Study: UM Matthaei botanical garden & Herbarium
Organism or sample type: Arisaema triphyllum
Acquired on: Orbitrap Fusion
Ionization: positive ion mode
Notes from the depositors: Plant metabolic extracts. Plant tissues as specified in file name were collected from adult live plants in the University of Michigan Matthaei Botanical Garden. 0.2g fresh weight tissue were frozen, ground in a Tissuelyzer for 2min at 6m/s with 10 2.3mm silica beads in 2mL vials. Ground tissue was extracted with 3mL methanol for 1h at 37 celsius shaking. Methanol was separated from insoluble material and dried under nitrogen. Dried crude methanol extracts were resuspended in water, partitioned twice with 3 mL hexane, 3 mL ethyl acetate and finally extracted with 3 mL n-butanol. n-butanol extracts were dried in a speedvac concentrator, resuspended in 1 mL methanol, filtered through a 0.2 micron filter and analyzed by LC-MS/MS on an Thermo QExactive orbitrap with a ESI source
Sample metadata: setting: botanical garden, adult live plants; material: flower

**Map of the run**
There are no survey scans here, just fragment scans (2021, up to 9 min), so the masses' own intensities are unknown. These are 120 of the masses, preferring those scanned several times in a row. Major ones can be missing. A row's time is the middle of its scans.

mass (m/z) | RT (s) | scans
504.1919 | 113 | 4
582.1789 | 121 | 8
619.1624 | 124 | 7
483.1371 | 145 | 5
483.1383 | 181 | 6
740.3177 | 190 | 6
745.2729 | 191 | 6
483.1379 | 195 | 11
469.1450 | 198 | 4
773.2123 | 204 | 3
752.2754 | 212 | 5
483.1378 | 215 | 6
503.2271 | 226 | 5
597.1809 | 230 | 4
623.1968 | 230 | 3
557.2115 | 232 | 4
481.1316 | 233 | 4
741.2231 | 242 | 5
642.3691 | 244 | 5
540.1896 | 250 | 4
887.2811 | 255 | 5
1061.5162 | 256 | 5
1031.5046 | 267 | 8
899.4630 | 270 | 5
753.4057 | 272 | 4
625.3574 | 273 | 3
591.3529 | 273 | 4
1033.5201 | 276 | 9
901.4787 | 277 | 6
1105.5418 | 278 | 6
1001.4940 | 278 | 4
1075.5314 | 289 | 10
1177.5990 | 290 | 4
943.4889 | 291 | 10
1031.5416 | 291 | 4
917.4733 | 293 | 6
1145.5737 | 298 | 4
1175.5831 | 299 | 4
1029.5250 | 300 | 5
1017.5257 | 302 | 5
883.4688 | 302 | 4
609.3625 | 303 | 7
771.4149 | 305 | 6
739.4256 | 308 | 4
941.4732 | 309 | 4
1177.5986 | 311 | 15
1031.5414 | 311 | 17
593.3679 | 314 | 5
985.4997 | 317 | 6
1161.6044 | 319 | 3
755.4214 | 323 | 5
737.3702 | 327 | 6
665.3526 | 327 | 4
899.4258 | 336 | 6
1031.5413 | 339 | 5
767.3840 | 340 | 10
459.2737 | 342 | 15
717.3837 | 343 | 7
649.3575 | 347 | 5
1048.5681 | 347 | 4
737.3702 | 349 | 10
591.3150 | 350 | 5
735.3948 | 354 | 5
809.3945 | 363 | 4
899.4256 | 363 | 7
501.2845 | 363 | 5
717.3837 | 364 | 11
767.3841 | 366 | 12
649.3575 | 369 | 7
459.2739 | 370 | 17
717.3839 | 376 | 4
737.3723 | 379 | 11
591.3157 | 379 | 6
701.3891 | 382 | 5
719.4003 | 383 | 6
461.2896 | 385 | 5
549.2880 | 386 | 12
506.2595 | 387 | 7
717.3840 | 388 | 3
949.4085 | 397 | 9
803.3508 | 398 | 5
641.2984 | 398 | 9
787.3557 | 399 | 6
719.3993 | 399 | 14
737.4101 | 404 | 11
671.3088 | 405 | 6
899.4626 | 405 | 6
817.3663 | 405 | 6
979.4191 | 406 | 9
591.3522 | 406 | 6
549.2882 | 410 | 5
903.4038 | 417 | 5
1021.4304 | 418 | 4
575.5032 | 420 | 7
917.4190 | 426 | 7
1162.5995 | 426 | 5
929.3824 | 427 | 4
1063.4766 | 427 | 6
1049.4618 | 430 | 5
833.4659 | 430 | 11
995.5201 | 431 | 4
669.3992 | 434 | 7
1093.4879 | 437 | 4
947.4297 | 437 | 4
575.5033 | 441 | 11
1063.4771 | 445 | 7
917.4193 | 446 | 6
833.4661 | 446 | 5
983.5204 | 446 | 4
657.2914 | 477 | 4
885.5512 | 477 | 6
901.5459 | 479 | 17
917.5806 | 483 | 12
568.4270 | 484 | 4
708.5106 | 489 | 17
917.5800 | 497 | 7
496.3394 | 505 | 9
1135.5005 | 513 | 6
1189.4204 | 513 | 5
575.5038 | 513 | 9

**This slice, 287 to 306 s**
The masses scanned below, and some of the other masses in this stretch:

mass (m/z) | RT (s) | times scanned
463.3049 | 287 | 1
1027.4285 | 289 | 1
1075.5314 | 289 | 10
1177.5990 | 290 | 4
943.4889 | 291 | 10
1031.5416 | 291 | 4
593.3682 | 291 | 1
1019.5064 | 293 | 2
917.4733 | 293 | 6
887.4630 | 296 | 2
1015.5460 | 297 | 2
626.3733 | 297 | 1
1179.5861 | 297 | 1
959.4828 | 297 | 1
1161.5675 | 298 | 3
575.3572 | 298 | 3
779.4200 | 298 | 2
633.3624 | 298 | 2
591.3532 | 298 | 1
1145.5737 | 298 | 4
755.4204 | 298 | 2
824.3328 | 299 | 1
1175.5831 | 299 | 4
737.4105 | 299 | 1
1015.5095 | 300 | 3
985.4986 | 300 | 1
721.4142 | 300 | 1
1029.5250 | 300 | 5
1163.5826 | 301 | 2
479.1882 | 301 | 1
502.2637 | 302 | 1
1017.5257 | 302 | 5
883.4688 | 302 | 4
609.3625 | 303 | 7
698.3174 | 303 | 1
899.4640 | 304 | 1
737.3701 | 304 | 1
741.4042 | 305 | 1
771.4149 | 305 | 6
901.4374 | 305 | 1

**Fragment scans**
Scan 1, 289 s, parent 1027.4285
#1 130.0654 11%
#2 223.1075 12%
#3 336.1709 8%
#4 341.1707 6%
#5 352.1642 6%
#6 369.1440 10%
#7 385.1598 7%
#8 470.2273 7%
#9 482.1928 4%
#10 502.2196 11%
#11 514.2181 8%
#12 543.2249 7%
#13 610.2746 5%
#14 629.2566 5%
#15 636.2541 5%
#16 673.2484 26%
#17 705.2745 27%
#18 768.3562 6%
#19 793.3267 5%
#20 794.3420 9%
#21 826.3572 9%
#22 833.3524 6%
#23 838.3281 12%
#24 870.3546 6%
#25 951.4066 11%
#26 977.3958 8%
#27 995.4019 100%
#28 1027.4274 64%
Losses from the precursor: CH4O to 995.4019. By mass alone: 130.0654 C9H8N+.

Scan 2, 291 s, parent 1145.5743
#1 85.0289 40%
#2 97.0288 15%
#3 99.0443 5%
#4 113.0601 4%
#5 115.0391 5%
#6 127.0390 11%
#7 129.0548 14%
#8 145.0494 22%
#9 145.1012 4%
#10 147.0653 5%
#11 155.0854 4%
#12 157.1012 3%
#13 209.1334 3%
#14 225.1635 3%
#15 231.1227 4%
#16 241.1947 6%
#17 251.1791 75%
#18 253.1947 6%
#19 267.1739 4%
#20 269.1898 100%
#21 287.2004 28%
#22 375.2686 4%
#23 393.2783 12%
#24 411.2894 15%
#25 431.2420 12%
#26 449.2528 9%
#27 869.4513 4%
The ion is C56H89O24+.
Peak formulas, by exact mass: 85.0289 = C4H5O2+; 97.0288 = C5H5O2+; 99.0443 = C5H7O2+; 115.0391 = C5H7O3+; 147.0653 = C6H11O4+; 241.1947 = C18H25+; 253.1947 = C19H25+; 375.2686 = C27H35O+; 393.2783 = C27H37O2+; 411.2894 = C27H39O3+; 431.2420 = C25H35O6+; 449.2528 = C25H37O7+

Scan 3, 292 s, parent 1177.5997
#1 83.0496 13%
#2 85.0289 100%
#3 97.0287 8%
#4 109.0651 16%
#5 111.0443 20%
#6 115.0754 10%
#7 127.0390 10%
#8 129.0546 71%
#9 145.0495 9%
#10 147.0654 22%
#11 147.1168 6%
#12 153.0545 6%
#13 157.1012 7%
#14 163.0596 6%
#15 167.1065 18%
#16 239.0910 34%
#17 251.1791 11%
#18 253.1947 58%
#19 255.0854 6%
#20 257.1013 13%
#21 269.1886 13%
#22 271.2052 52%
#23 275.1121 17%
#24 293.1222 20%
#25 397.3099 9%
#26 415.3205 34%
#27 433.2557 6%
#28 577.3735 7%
The ion is C57H93O25+. Class: Steroids and steroid derivatives.
Peak formulas, by exact mass: 83.0496 = C5H7O+; 85.0289 = C4H5O2+; 97.0287 = C5H5O2+; 109.0651 = C7H9O+; 111.0443 = C6H7O2+; 115.0754 = C6H11O2+; 147.0654 = C6H11O4+; 147.1168 = C11H15+; 153.0545 = C8H9O3+; 157.1012 = C12H13+; 163.0596 = C6H11O5+; 167.1065 = C10H15O2+; 239.0910 = C12H15O5+; 253.1947 = C19H25+; 255.0854 = C12H15O6+; 257.1013 = C12H17O6+; 271.2052 = C19H27O+; 275.1121 = C12H19O7+; 293.1222 = C12H21O8+; 397.3099 = C27H41O2+; 415.3205 = C27H43O3+

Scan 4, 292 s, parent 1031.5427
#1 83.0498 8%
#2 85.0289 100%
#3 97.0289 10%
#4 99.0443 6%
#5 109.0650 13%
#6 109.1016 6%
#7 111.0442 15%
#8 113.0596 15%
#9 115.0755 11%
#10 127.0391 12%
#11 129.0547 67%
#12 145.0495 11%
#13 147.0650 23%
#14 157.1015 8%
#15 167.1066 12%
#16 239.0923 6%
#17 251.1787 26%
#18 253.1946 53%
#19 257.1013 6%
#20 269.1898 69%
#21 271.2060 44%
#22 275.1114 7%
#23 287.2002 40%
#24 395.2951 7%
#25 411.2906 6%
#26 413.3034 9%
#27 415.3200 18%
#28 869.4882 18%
The ion is C51H83O21+. Class: Steroids and steroid derivatives.
Peak formulas, by exact mass: 83.0498 = C5H7O+; 85.0289 = C4H5O2+; 97.0289 = C5H5O2+; 99.0443 = C5H7O2+; 109.0650 = C7H9O+; 109.1016 = C8H13+; 111.0442 = C6H7O2+; 113.0596 = C6H9O2+; 115.0755 = C6H11O2+; 147.0650 = C6H11O4+; 157.1015 = C12H13+; 167.1066 = C10H15O2+; 239.0923 = C12H15O5+; 253.1946 = C19H25+; 257.1013 = C12H17O6+; 271.2060 = C19H27O+; 395.2951 = C27H39O2+; 411.2906 = C27H39O3+; 415.3200 = C27H43O3+; 869.4882 = C45H73O16+

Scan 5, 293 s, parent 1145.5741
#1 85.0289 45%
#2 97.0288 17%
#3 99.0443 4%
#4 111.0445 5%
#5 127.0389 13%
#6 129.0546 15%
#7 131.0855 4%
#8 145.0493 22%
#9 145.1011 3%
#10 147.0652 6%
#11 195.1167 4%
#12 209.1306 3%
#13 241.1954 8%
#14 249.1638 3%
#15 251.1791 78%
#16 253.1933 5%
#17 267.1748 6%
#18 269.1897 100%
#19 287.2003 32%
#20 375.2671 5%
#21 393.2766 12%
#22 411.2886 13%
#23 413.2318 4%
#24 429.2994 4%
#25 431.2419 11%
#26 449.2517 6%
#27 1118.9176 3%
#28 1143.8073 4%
The ion is C56H89O24+.
Peak formulas, by exact mass: 85.0289 = C4H5O2+; 97.0288 = C5H5O2+; 99.0443 = C5H7O2+; 111.0445 = C6H7O2+; 147.0652 = C6H11O4+; 241.1954 = C18H25+; 267.1748 = C19H23O+; 375.2671 = C27H35O+; 411.2886 = C27H39O3+; 431.2419 = C25H35O6+

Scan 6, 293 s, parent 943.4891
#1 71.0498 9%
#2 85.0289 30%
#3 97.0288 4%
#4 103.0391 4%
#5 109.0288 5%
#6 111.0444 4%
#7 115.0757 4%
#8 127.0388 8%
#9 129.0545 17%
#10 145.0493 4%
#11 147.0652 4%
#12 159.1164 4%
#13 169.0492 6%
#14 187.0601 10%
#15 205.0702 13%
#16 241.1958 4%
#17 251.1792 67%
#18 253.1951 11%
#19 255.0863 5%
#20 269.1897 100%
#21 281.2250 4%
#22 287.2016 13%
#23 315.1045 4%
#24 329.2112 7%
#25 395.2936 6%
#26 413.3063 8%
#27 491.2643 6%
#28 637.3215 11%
Ion C47H75O19+, likely [M+H]+ of C47H74O19; structure open.
Peak formulas, by exact mass: 71.0498 = C4H7O+; 85.0289 = C4H5O2+; 109.0288 = C6H5O2+; 115.0757 = C6H11O2+; 169.0492 = C8H9O4+; 187.0601 = C8H11O5+; 205.0702 = C8H13O6+; 253.1951 = C19H25+; 255.0863 = C12H15O6+; 329.2112 = C21H29O3+; 395.2936 = C27H39O2+; 413.3063 = C27H41O3+; 491.2643 = C27H39O8+; 637.3215 = C33H49O12+

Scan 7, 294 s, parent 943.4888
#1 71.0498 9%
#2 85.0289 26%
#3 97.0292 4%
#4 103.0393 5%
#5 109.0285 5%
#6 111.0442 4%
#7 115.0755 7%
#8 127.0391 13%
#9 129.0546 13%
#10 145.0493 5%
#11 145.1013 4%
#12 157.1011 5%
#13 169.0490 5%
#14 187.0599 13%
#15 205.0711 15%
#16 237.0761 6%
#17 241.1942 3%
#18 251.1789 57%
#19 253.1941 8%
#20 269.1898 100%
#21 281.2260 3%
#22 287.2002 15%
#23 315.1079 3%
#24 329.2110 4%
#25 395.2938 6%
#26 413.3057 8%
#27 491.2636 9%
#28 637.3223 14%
Ion C47H75O19+, likely [M+H]+ of C47H74O19; structure open. Class: Steroids and steroid derivatives.
Peak formulas, by exact mass: 71.0498 = C4H7O+; 85.0289 = C4H5O2+; 97.0292 = C5H5O2+; 103.0393 = C4H7O3+; 109.0285 = C6H5O2+; 111.0442 = C6H7O2+; 115.0755 = C6H11O2+; 157.1011 = C12H13+; 169.0490 = C8H9O4+; 187.0599 = C8H11O5+; 205.0711 = C8H13O6+; 237.0761 = C12H13O5+; 253.1941 = C19H25+; 329.2110 = C21H29O3+; 395.2938 = C27H39O2+; 413.3057 = C27H41O3+; 491.2636 = C27H39O8+; 637.3223 = C33H49O12+

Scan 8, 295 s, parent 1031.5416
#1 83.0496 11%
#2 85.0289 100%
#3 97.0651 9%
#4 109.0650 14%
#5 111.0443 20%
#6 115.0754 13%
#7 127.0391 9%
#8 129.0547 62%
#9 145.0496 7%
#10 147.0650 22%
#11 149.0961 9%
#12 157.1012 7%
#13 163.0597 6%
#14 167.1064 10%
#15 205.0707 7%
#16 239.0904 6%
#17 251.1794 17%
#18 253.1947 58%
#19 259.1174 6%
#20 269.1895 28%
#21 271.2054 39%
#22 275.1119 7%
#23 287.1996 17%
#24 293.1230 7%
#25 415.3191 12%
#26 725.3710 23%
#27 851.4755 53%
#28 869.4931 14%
The ion is C51H83O21+.
Peak formulas, by exact mass: 83.0496 = C5H7O+; 85.0289 = C4H5O2+; 97.0651 = C6H9O+; 109.0650 = C7H9O+; 111.0443 = C6H7O2+; 115.0754 = C6H11O2+; 147.0650 = C6H11O4+; 149.0961 = C10H13O+; 157.1012 = C12H13+; 163.0597 = C6H11O5+; 167.1064 = C10H15O2+; 205.0707 = C8H13O6+; 253.1947 = C19H25+; 259.1174 = C12H19O6+; 271.2054 = C19H27O+; 275.1119 = C12H19O7+; 293.1230 = C12H21O8+

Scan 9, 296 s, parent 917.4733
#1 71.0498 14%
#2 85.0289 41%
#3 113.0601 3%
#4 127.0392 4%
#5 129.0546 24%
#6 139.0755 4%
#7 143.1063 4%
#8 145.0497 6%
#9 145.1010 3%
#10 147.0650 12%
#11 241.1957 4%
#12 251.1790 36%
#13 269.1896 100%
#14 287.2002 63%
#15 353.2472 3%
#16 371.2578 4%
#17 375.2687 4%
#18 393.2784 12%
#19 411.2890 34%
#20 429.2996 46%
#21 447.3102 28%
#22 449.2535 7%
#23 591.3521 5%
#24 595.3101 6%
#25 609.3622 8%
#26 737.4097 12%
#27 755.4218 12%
Ion C45H73O19+, likely [M+H]+ of C45H72O19; structure open. Class: Steroids and steroid derivatives.
Peak formulas, by exact mass: 71.0498 = C4H7O+; 85.0289 = C4H5O2+; 143.1063 = C8H15O2+; 147.0650 = C6H11O4+; 241.1957 = C18H25+; 371.2578 = C24H35O3+; 393.2784 = C27H37O2+; 411.2890 = C27H39O3+; 429.2996 = C27H41O4+; 447.3102 = C27H43O5+; 449.2535 = C25H37O7+; 591.3521 = C33H51O9+; 595.3101 = C31H47O11+; 609.3622 = C33H53O10+; 737.4097 = C39H61O13+; 755.4218 = C39H63O14+

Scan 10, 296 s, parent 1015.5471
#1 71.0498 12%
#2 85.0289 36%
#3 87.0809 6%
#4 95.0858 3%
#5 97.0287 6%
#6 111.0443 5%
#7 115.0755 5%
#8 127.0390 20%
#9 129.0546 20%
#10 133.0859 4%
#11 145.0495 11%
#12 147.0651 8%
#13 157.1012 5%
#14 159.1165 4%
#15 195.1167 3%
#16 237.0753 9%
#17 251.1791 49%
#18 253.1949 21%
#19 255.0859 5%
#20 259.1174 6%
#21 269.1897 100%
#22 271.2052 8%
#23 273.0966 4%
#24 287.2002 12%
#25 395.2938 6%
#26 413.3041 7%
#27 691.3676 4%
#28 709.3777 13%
The ion is C51H83O20+. Class: Steroids and steroid derivatives.
Peak formulas, by exact mass: 71.0498 = C4H7O+; 85.0289 = C4H5O2+; 87.0809 = C5H11O+; 97.0287 = C5H5O2+; 111.0443 = C6H7O2+; 115.0755 = C6H11O2+; 133.0859 = C6H13O3+; 147.0651 = C6H11O4+; 157.1012 = C12H13+; 159.1165 = C12H15+; 237.0753 = C12H13O5+; 253.1949 = C19H25+; 255.0859 = C12H15O6+; 259.1174 = C12H19O6+; 271.2052 = C19H27O+; 395.2938 = C27H39O2+; 413.3041 = C27H41O3+; 691.3676 = C37H55O12+; 709.3777 = C37H57O13+

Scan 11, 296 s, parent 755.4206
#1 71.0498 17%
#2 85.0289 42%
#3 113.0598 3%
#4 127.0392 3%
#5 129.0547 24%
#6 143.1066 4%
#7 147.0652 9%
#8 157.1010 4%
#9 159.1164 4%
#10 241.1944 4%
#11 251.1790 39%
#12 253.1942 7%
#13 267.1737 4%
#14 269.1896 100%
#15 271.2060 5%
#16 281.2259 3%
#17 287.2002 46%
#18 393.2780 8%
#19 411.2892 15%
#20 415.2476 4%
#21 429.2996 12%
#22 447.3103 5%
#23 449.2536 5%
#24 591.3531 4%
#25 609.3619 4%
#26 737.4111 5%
Ion C39H63O14+, likely [M+H]+ of C39H62O14; structure open. Class: Steroids and steroid derivatives.
Peak formulas, by exact mass: 71.0498 = C4H7O+; 85.0289 = C4H5O2+; 147.0652 = C6H11O4+; 159.1164 = C12H15+; 241.1944 = C18H25+; 253.1942 = C19H25+; 271.2060 = C19H27O+; 393.2780 = C27H37O2+; 411.2892 = C27H39O3+; 429.2996 = C27H41O4+; 447.3103 = C27H43O5+; 449.2536 = C25H37O7+; 737.4111 = C39H61O13+

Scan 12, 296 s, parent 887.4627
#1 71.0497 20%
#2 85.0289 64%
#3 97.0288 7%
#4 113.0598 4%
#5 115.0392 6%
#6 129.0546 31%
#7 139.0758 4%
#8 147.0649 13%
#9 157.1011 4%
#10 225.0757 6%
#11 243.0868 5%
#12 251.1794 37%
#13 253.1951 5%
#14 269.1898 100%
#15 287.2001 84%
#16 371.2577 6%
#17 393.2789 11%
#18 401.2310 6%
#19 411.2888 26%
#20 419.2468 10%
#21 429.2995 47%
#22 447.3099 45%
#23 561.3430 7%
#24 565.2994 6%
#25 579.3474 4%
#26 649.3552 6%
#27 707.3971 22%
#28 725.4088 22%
Ion C44H71O18+, likely [M+H]+ of C44H70O18; structure open. Class: Steroids and steroid derivatives.
Peak formulas, by exact mass: 71.0497 = C4H7O+; 85.0289 = C4H5O2+; 97.0288 = C5H5O2+; 113.0598 = C6H9O2+; 115.0392 = C5H7O3+; 139.0758 = C8H11O2+; 147.0649 = C6H11O4+; 157.1011 = C12H13+; 225.0757 = C11H13O5+; 243.0868 = C11H15O6+; 253.1951 = C19H25+; 371.2577 = C24H35O3+; 393.2789 = C27H37O2+; 411.2888 = C27H39O3+; 429.2995 = C27H41O4+; 447.3099 = C27H43O5+; 561.3430 = C32H49O8+; 565.2994 = C30H45O10+; 725.4088 = C38H61O13+

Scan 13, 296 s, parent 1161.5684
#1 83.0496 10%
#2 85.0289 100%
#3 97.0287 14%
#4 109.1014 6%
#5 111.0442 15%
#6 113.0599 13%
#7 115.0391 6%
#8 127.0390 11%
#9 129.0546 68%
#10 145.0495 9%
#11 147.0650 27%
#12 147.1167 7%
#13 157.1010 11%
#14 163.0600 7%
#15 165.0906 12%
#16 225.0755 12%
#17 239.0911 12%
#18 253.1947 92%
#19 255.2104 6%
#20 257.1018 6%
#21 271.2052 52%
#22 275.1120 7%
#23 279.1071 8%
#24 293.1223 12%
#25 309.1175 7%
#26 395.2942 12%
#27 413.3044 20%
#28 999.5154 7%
The ion is C56H89O25+. Class: Steroids and steroid derivatives.
Peak formulas, by exact mass: 83.0496 = C5H7O+; 85.0289 = C4H5O2+; 97.0287 = C5H5O2+; 109.1014 = C8H13+; 111.0442 = C6H7O2+; 113.0599 = C6H9O2+; 115.0391 = C5H7O3+; 147.0650 = C6H11O4+; 147.1167 = C11H15+; 157.1010 = C12H13+; 163.0600 = C6H11O5+; 165.0906 = C10H13O2+; 225.0755 = C11H13O5+; 239.0911 = C12H15O5+; 253.1947 = C19H25+; 255.2104 = C19H27+; 257.1018 = C12H17O6+; 271.2052 = C19H27O+; 275.1120 = C12H19O7+; 279.1071 = C11H19O8+; 293.1223 = C12H21O8+; 309.1175 = C12H21O9+; 395.2942 = C27H39O2+; 413.3044 = C27H41O3+; 999.5154 = C50H79O20+

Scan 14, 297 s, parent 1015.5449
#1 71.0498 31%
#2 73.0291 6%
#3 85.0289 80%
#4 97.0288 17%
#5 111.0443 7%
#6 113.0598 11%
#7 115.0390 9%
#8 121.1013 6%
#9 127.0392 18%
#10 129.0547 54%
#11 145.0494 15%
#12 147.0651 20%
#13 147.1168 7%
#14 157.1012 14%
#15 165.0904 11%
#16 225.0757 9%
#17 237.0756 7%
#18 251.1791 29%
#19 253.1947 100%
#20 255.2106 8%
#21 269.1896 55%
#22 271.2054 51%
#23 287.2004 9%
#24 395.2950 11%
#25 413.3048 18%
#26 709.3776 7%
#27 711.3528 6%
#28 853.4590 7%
The ion is C51H83O20+. Class: Steroids and steroid derivatives.
Peak formulas, by exact mass: 71.0498 = C4H7O+; 73.0291 = C3H5O2+; 85.0289 = C4H5O2+; 97.0288 = C5H5O2+; 111.0443 = C6H7O2+; 113.0598 = C6H9O2+; 115.0390 = C5H7O3+; 121.1013 = C9H13+; 147.0651 = C6H11O4+; 147.1168 = C11H15+; 157.1012 = C12H13+; 165.0904 = C10H13O2+; 225.0757 = C11H13O5+; 237.0756 = C12H13O5+; 253.1947 = C19H25+; 255.2106 = C19H27+; 271.2054 = C19H27O+; 395.2950 = C27H39O2+; 413.3048 = C27H41O3+; 709.3776 = C37H57O13+; 853.4590 = C44H69O16+

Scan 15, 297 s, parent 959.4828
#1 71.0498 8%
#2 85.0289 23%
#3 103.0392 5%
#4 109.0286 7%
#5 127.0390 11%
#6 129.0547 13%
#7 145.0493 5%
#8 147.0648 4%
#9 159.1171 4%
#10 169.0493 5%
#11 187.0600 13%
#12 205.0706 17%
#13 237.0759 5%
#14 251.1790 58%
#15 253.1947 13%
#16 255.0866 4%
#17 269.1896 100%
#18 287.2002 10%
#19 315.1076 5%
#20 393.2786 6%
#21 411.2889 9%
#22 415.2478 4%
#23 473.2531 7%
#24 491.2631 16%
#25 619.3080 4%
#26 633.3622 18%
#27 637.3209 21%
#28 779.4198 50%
Ion C47H75O20+, likely [M+H]+ of C47H74O20; structure open. Class: Steroids and steroid derivatives.
Peak formulas, by exact mass: 71.0498 = C4H7O+; 85.0289 = C4H5O2+; 103.0392 = C4H7O3+; 109.0286 = C6H5O2+; 169.0493 = C8H9O4+; 187.0600 = C8H11O5+; 205.0706 = C8H13O6+; 237.0759 = C12H13O5+; 253.1947 = C19H25+; 255.0866 = C12H15O6+; 315.1076 = C14H19O8+; 393.2786 = C27H37O2+; 411.2889 = C27H39O3+; 415.2478 = C25H35O5+; 473.2531 = C27H37O7+; 491.2631 = C27H39O8+; 633.3622 = C35H53O10+; 637.3209 = C33H49O12+; 779.4198 = C41H63O14+

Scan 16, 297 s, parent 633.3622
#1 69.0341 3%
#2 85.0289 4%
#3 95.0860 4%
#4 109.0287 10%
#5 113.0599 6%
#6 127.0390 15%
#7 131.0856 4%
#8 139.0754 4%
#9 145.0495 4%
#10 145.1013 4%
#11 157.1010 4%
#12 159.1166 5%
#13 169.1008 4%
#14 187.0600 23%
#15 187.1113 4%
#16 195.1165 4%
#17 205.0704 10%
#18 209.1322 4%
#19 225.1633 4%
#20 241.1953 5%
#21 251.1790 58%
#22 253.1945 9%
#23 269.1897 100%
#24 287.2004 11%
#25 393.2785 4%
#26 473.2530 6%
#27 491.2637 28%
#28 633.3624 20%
Ion C35H53O10+, likely [M+H]+ of C35H52O10; structure open.
Peak formulas, by exact mass: 109.0287 = C6H5O2+; 113.0599 = C6H9O2+; 131.0856 = C10H11+; 157.1010 = C12H13+; 159.1166 = C12H15+; 187.0600 = C8H11O5+; 195.1165 = C15H15+; 205.0704 = C8H13O6+; 209.1322 = C16H17+; 241.1953 = C18H25+; 253.1945 = C19H25+; 473.2530 = C27H37O7+; 491.2637 = C27H39O8+; 633.3624 = C35H53O10+ (precursor)

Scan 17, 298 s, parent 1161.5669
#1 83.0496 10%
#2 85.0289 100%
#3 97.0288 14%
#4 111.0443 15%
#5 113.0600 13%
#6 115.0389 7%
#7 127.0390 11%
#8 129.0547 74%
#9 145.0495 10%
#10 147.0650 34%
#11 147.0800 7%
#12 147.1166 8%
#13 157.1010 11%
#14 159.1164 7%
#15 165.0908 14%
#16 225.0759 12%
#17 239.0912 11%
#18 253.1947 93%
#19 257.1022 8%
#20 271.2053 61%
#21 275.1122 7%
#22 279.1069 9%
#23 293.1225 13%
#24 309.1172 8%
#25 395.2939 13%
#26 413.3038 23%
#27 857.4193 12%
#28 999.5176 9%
The ion is C56H89O25+. Class: Steroids and steroid derivatives.
Peak formulas, by exact mass: 83.0496 = C5H7O+; 85.0289 = C4H5O2+; 97.0288 = C5H5O2+; 111.0443 = C6H7O2+; 113.0600 = C6H9O2+; 115.0389 = C5H7O3+; 147.0650 = C6H11O4+; 147.0800 = C10H11O+; 147.1166 = C11H15+; 157.1010 = C12H13+; 159.1164 = C12H15+; 165.0908 = C10H13O2+; 225.0759 = C11H13O5+; 239.0912 = C12H15O5+; 253.1947 = C19H25+; 257.1022 = C12H17O6+; 271.2053 = C19H27O+; 275.1122 = C12H19O7+; 279.1069 = C11H19O8+; 293.1225 = C12H21O8+; 309.1172 = C12H21O9+; 395.2939 = C27H39O2+; 413.3038 = C27H41O3+; 857.4193 = C42H65O18+; 999.5176 = C50H79O20+

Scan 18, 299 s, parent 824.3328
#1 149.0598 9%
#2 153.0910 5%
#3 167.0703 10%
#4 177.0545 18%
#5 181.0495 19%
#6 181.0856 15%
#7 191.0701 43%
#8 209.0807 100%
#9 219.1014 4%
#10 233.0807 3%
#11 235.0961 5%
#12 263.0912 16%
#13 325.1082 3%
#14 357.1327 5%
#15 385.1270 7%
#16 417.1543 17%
Ion C39H54NO18+, likely [M+NH4]+ of C39H50O18; structure open. Class: Lignan glycosides.
Candidates for C39H50O18 [M+NH4]+, with the chance of each: COc1cc(C2OCC3C(c4cc(OC)c(OC(CO)C(O)c5cc(OC)c(OC6OC(CO)C(O)C(O)C6O)c(OC)c5)c(OC)c4)OCC23)cc(OC)c1O 9%; COc1cc(C(O)C(CO)Oc2c(OC)cc(C3OCC4C(c5cc(OC)c(OC6OC(CO)C(O)C(O)C6O)c(OC)c5)OCC34)cc2OC)cc(OC)c1O 7%; not listed 84%
Peak formulas, by exact mass: 149.0598 = C9H9O2+; 153.0910 = C9H13O2+; 167.0703 = C9H11O3+; 177.0545 = C10H9O3+; 181.0495 = C9H9O4+; 181.0856 = C10H13O3+; 191.0701 = C11H11O3+; 209.0807 = C11H13O4+; 235.0961 = C13H15O4+; 263.0912 = C14H15O5+; 357.1327 = C20H21O6+; 417.1543 = C22H25O8+

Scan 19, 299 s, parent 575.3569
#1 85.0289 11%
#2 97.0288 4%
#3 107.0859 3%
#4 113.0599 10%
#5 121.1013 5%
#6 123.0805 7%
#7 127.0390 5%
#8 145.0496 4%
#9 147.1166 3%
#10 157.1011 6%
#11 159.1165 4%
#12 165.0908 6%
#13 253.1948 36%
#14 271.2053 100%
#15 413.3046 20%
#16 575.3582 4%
The ion is C33H51O8+.
Peak formulas, by exact mass: 85.0289 = C4H5O2+; 113.0599 = C6H9O2+; 121.1013 = C9H13+; 123.0805 = C8H11O+; 157.1011 = C12H13+; 165.0908 = C10H13O2+; 253.1948 = C19H25+; 271.2053 = C19H27O+; 413.3046 = C27H41O3+; 575.3582 = C33H51O8+ (precursor)

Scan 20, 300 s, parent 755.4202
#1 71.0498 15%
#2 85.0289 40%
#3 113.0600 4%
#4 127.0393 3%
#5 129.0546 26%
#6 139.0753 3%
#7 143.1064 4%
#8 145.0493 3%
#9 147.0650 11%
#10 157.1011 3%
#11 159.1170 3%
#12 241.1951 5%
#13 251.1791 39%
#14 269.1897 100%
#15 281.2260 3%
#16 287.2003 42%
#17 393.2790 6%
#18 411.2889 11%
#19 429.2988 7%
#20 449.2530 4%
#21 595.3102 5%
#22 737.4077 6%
Ion C39H63O14+, likely [M+H]+ of C39H62O14; structure open. Class: Steroids and steroid derivatives.
Peak formulas, by exact mass: 71.0498 = C4H7O+; 85.0289 = C4H5O2+; 113.0600 = C6H9O2+; 143.1064 = C8H15O2+; 147.0650 = C6H11O4+; 241.1951 = C18H25+; 393.2790 = C27H37O2+; 411.2889 = C27H39O3+; 429.2988 = C27H41O4+; 595.3102 = C31H47O11+

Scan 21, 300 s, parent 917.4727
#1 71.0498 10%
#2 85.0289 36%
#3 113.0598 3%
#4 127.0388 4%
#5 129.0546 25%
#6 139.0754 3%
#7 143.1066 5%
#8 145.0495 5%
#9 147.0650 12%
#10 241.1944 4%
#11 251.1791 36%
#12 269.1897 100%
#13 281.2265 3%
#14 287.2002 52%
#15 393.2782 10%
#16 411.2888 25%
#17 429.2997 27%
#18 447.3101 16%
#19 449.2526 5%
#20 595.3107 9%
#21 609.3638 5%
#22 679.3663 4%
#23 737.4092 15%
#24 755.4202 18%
Ion C45H73O19+, likely [M+H]+ of C45H72O19; structure open. Class: Steroids and steroid derivatives.
Peak formulas, by exact mass: 71.0498 = C4H7O+; 85.0289 = C4H5O2+; 143.1066 = C8H15O2+; 147.0650 = C6H11O4+; 393.2782 = C27H37O2+; 411.2888 = C27H39O3+; 429.2997 = C27H41O4+; 447.3101 = C27H43O5+; 449.2526 = C25H37O7+; 595.3107 = C31H47O11+; 609.3638 = C33H53O10+; 737.4092 = C39H61O13+; 755.4202 = C39H63O14+

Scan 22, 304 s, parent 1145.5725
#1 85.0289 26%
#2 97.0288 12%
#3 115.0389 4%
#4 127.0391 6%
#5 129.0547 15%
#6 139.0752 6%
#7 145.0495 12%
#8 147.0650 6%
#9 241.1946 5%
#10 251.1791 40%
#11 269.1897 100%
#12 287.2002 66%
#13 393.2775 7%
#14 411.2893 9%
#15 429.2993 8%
The ion is C56H89O24+.
Peak formulas, by exact mass: 85.0289 = C4H5O2+; 97.0288 = C5H5O2+; 139.0752 = C8H11O2+; 147.0650 = C6H11O4+; 241.1946 = C18H25+; 411.2893 = C27H39O3+; 429.2993 = C27H41O4+

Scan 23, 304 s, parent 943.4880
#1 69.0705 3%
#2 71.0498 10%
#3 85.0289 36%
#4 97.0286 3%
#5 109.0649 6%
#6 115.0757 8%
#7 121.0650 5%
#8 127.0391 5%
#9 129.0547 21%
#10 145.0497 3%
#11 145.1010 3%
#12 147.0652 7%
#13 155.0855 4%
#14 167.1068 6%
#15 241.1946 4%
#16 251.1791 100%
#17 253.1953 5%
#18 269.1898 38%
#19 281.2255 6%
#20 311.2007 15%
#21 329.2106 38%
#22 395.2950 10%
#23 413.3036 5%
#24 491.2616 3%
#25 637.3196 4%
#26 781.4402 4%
Ion C47H75O19+, likely [M+H]+ of C47H74O19; structure open.
Peak formulas, by exact mass: 71.0498 = C4H7O+; 85.0289 = C4H5O2+; 109.0649 = C7H9O+; 115.0757 = C6H11O2+; 121.0650 = C8H9O+; 147.0652 = C6H11O4+; 155.0855 = C12H11+; 167.1068 = C10H15O2+; 241.1946 = C18H25+; 253.1953 = C19H25+; 281.2255 = C21H29+; 311.2007 = C21H27O2+; 329.2106 = C21H29O3+; 395.2950 = C27H39O2+

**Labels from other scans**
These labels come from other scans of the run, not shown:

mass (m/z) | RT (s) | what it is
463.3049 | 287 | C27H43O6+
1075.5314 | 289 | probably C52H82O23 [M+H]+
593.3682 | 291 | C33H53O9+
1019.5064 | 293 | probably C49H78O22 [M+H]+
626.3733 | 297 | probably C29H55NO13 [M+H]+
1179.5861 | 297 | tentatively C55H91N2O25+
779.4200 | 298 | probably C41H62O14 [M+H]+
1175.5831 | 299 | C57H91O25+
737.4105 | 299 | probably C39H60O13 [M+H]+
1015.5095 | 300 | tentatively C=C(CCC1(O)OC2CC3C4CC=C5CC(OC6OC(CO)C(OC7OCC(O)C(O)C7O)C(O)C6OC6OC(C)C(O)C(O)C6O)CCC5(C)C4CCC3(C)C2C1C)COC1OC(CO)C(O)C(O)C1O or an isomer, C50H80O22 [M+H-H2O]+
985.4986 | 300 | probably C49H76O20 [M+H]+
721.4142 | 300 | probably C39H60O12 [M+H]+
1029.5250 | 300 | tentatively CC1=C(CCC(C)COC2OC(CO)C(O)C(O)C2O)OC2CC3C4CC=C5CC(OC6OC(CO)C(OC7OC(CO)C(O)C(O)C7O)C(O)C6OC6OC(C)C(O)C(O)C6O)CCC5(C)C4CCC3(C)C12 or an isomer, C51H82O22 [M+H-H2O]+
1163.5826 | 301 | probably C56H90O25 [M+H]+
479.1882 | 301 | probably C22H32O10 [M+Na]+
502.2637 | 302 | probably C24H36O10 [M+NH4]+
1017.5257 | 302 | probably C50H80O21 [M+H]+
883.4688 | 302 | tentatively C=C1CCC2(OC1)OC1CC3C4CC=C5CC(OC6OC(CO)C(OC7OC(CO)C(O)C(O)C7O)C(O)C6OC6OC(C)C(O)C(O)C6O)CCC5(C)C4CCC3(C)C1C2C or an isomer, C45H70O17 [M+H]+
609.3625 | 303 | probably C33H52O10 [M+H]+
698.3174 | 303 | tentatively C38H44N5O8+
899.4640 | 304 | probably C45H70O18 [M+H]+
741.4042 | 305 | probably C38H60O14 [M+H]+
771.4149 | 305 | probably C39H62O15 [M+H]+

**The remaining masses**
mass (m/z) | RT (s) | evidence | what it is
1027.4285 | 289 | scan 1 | no label
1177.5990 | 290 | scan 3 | C57H93O25+
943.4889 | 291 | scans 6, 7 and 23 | probably C47H74O19 [M+H]+
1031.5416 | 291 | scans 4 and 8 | C51H83O21+
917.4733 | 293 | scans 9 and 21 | probably C45H72O19 [M+H]+
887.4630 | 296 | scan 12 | probably C44H70O18 [M+H]+
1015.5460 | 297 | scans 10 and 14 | C51H83O20+
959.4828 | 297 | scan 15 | probably C47H74O20 [M+H]+
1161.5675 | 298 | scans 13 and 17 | C56H89O25+
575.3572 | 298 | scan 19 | C33H51O8+
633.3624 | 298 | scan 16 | probably C35H52O10 [M+H]+
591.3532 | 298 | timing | probably [M+H-H2O]+ of the molecule that gives 609.3625 (C33H52O10)
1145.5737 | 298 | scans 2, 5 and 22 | C56H89O24+
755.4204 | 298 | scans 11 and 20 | probably C39H62O14 [M+H]+
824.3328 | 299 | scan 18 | probably C39H50O18 [M+NH4]+
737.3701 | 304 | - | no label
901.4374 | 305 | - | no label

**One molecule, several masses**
- At 303 s, 2 masses probably come from one molecule, C33H52O10: 609.3625 [M+H]+ and 591.3532 [M+H-H2O]+.